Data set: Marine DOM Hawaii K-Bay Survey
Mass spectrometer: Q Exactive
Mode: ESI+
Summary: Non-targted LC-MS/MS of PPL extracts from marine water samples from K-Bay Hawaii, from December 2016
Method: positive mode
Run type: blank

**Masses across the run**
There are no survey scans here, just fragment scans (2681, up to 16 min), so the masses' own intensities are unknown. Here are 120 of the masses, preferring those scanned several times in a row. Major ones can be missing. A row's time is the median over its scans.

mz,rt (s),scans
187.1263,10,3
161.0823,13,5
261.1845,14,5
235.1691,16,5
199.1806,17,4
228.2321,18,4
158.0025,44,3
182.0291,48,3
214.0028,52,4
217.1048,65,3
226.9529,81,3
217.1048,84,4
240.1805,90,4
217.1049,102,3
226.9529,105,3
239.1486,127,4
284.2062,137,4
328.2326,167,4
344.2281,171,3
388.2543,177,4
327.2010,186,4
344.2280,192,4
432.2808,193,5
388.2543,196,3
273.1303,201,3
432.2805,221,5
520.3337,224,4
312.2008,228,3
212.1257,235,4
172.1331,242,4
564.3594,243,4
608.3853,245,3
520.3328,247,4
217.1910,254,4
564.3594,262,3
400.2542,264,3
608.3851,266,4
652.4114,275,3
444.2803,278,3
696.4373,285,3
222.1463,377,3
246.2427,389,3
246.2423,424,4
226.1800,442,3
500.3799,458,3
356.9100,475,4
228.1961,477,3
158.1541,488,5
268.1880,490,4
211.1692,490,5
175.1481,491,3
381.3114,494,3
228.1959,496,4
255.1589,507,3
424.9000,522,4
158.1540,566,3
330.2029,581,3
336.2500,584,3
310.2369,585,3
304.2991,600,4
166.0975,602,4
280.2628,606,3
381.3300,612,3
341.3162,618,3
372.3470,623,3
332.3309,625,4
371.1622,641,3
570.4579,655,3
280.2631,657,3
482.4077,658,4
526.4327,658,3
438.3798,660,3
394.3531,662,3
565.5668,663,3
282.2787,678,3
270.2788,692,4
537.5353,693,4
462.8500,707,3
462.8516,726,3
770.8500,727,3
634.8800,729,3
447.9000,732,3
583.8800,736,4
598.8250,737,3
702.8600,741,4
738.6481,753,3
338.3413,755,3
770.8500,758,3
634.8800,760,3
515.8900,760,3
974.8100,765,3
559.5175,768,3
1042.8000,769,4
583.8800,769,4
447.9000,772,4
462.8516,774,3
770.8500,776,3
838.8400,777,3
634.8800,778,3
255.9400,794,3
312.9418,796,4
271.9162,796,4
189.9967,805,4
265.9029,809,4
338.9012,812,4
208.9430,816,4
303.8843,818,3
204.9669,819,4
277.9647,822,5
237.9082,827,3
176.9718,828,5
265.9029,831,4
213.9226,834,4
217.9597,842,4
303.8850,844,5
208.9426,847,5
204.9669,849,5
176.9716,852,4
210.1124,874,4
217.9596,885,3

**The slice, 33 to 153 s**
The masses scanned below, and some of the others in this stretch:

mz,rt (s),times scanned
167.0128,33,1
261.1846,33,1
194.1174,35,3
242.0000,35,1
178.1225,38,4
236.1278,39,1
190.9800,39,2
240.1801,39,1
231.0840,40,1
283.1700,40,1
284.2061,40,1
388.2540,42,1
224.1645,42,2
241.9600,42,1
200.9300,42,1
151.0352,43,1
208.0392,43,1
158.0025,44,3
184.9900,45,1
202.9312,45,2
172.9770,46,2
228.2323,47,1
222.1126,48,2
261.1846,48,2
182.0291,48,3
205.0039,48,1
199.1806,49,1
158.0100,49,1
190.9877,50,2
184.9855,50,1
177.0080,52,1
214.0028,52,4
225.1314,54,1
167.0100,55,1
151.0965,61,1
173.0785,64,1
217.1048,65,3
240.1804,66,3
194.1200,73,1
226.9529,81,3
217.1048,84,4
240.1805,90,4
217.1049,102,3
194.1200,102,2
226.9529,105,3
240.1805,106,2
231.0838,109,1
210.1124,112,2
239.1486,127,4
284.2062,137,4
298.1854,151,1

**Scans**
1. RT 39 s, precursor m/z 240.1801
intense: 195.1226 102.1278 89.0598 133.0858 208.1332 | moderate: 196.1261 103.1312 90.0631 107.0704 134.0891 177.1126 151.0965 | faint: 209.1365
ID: Composition C10H26NO5+; not identified further. Class: Organooxygen compounds. This scan alone may not settle the call.
Peak assignments:
195.1226: C8H19O5+ (loss of C2H7N)
177.1126: C8H17O4+
151.0965: C6H15O4+ (loss of C4H11NO)
107.0704: C4H11O3+ (loss of C6H15NO2)
89.0598: C4H9O2+

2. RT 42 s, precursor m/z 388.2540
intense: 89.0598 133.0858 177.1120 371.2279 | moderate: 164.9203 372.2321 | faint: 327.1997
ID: [M+NH4]+ of C16H34O9, probably Octaethylene glycol, OCCOCCOCCOCCOCCOCCOCCOCCO. Class: Organooxygen compounds.
Peak assignments:
371.2279: C16H35O9+ (loss of NH3)
177.1120: C8H17O4+ (piece *CCOCCOCCOCCO)
133.0858: C6H13O3+ (piece *CCOCCOCCO)
89.0598: C4H9O2+ (piece *CCOCCO)
Candidates for C16H34O9 [M+NH4]+, with the chance of each:
Octaethylene glycol, OCCOCCOCCOCCOCCOCCOCCOCCO: 90%
other: 10%

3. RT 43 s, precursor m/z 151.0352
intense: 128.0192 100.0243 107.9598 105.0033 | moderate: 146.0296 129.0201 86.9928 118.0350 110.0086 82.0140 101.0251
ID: Reads as magnesium adduct ion (MgC5H7N2O2+).

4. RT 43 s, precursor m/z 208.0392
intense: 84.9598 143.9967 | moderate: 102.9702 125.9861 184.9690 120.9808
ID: Reads as inorganic or metal-containing ion.

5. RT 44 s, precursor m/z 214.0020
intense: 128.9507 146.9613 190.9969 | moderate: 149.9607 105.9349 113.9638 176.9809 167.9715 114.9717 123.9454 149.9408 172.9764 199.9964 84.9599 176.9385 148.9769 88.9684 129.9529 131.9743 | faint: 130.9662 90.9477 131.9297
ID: Reads as inorganic or metal-containing ion.

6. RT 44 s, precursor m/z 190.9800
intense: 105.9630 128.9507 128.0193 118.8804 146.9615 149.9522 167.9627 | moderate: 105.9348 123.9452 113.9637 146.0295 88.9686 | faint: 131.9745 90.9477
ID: Reads as inorganic or metal-containing ion.

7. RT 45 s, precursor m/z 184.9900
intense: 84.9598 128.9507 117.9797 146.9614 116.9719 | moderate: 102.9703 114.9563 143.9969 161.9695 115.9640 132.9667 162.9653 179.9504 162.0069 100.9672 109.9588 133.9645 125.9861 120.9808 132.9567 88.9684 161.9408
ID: Reads as inorganic or metal-containing ion.

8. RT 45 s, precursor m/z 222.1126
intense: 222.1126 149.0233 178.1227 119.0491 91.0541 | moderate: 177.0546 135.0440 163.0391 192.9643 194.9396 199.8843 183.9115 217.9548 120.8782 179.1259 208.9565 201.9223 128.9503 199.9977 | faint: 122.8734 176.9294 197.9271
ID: C12H16NO3+; most likely C12H15NO3 as [M+H]+. No structure assigned.
Peak assignments:
222.1126: precursor
178.1227: C11H16NO+ (loss of CO2)
177.0546: C10H9O3+ (loss of C2H7N)
163.0391: C9H7O3+ (loss of C3H9N)
149.0233: C8H5O3+ (loss of C4H11N)
135.0440: C8H7O2+ (loss of C4H9NO)
119.0491: C8H7O+ (loss of C4H9NO2)
91.0541: C7H7+ (loss of C5H9NO3)

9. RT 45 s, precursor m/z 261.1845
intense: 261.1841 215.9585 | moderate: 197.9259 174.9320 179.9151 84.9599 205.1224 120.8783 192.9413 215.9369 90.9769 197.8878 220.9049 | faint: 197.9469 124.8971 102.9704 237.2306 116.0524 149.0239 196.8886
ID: Ion formula probably C17H25O2+. This scan alone may not settle the call.

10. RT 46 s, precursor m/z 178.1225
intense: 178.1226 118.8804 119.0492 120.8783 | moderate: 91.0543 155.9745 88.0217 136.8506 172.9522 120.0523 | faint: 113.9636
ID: Ion formula probably C11H16NO+.

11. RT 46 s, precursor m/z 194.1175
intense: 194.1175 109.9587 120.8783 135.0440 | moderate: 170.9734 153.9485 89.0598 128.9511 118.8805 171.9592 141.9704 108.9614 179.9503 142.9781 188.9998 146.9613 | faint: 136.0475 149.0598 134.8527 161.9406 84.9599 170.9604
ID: Ion formula probably C11H16NO2+. Some main peaks are unassigned, so the spectrum may be mixed.

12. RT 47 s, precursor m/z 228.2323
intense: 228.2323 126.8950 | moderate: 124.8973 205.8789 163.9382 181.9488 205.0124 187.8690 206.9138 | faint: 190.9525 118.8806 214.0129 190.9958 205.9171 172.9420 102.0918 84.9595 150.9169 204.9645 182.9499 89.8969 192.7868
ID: Reads as inorganic or metal-containing ion. This scan alone may not settle the call.

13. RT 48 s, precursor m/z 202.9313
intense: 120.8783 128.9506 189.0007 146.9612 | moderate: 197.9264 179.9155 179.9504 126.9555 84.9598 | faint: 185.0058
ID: Reads as inorganic or metal-containing ion.

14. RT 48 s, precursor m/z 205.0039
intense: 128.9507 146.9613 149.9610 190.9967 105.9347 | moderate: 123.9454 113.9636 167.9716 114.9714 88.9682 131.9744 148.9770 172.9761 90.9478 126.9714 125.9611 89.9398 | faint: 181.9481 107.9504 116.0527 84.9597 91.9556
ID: Reads as inorganic or metal-containing ion.

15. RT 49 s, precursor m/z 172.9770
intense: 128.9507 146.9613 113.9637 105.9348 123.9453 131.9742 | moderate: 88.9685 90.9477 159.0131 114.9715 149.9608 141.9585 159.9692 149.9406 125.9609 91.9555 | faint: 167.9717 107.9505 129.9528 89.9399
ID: Reads as inorganic or metal-containing ion.

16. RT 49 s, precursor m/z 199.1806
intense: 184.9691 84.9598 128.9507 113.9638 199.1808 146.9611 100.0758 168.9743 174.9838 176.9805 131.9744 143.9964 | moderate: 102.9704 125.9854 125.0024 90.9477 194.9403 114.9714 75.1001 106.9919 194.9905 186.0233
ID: Ion formula probably C11H23N2O+. This spectrum alone may not be enough to confirm it. Some main peaks are unassigned, so the spectrum may be mixed.

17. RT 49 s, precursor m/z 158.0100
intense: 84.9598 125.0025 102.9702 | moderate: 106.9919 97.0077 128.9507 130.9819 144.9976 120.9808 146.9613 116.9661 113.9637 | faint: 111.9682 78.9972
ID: Reads as inorganic or metal-containing ion.

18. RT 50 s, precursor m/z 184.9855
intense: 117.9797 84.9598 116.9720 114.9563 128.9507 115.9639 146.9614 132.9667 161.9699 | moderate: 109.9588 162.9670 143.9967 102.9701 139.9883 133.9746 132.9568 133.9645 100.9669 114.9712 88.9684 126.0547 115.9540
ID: Reads as inorganic or metal-containing ion.

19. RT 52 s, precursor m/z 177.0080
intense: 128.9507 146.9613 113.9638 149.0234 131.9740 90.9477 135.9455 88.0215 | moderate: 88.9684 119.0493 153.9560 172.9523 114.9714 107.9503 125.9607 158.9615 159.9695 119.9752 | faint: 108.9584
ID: Reads as inorganic or metal-containing ion.

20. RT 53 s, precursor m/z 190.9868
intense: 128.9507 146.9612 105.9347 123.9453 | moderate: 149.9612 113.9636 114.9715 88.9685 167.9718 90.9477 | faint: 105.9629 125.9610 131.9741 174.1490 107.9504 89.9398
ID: Reads as inorganic or metal-containing ion.

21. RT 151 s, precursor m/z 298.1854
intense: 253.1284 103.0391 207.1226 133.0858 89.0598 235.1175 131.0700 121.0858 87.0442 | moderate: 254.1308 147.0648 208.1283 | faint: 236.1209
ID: C12H28NO7+; most likely C12H24O7 as [M+NH4]+. No structure assigned. Class: Carboxylic acids and derivatives.
Peak assignments:
253.1284: C10H21O7+ (loss of C2H7N)
235.1175: C10H19O6+
207.1226: C9H19O5+ (loss of C3H9NO2)
147.0648: C6H11O4+
133.0858: C6H13O3+ (loss of C6H15NO4)
131.0700: C6H11O3+
121.0858: C5H13O3+ (loss of C7H15NO4)
103.0391: C4H7O3+
89.0598: C4H9O2+
87.0442: C4H7O2+
Candidates for C12H24O7 [M+NH4]+, with the chance of each:
CCOC(=O)COCCOCCOCCOCCO: 48%
other: 52%

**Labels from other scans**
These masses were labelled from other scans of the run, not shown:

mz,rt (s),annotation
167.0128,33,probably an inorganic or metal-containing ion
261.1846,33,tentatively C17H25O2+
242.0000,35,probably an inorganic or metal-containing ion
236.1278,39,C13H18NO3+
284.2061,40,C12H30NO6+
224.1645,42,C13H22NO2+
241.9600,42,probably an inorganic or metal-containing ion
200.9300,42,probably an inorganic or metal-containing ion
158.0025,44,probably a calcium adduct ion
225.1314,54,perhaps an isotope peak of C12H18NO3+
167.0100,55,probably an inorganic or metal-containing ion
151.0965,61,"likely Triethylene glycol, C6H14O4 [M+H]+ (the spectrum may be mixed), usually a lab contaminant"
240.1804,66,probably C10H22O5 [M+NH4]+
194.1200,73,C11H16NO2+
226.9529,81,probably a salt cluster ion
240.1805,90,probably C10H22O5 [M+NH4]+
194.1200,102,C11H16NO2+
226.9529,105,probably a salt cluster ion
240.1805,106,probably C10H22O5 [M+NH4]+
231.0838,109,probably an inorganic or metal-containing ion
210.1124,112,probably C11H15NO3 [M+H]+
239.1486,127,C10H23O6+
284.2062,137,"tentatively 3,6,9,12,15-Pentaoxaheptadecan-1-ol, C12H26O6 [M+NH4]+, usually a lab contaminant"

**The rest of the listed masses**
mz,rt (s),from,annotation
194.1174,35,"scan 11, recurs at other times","tentatively C11H16NO2+ (the spectrum may be mixed) (perhaps background, or a peak's tail)"
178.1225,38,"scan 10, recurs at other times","tentatively C11H16NO+ (perhaps background, or a peak's tail)"
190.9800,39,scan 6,probably an inorganic or metal-containing ion
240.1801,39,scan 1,probably C10H26NO5+
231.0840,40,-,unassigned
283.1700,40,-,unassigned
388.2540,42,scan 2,"likely Octaethylene glycol, C16H34O9 [M+NH4]+, usually a lab contaminant"
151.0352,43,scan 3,probably a magnesium adduct ion
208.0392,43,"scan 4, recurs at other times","probably an inorganic or metal-containing ion (perhaps background, or a peak's tail)"
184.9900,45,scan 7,probably an inorganic or metal-containing ion
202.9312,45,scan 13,probably an inorganic or metal-containing ion
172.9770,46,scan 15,probably an inorganic or metal-containing ion
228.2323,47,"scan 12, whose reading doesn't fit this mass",unassigned
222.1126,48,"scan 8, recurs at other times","probably C12H15NO3 [M+H]+ (perhaps background, or a peak's tail)"
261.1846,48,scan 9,tentatively C17H25O2+
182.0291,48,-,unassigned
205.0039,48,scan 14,probably an inorganic or metal-containing ion
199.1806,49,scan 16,tentatively C11H23N2O+ (the spectrum may be mixed)
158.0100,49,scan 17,probably an inorganic or metal-containing ion
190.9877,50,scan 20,probably an inorganic or metal-containing ion
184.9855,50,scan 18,probably an inorganic or metal-containing ion
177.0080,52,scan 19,probably an inorganic or metal-containing ion
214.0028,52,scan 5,probably an inorganic or metal-containing ion
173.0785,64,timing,"probably [M+Na]+ of the molecule that gives 151.0965 (likely Triethylene glycol), usually a lab contaminant"
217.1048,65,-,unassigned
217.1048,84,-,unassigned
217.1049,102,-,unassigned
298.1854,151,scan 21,probably C12H24O7 [M+NH4]+

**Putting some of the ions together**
- At 61 s, 2 masses probably come from one molecule, likely Triethylene glycol (C6H14O4), usually a lab contaminant: 151.0965 [M+H]+ and 173.0785 [M+Na]+.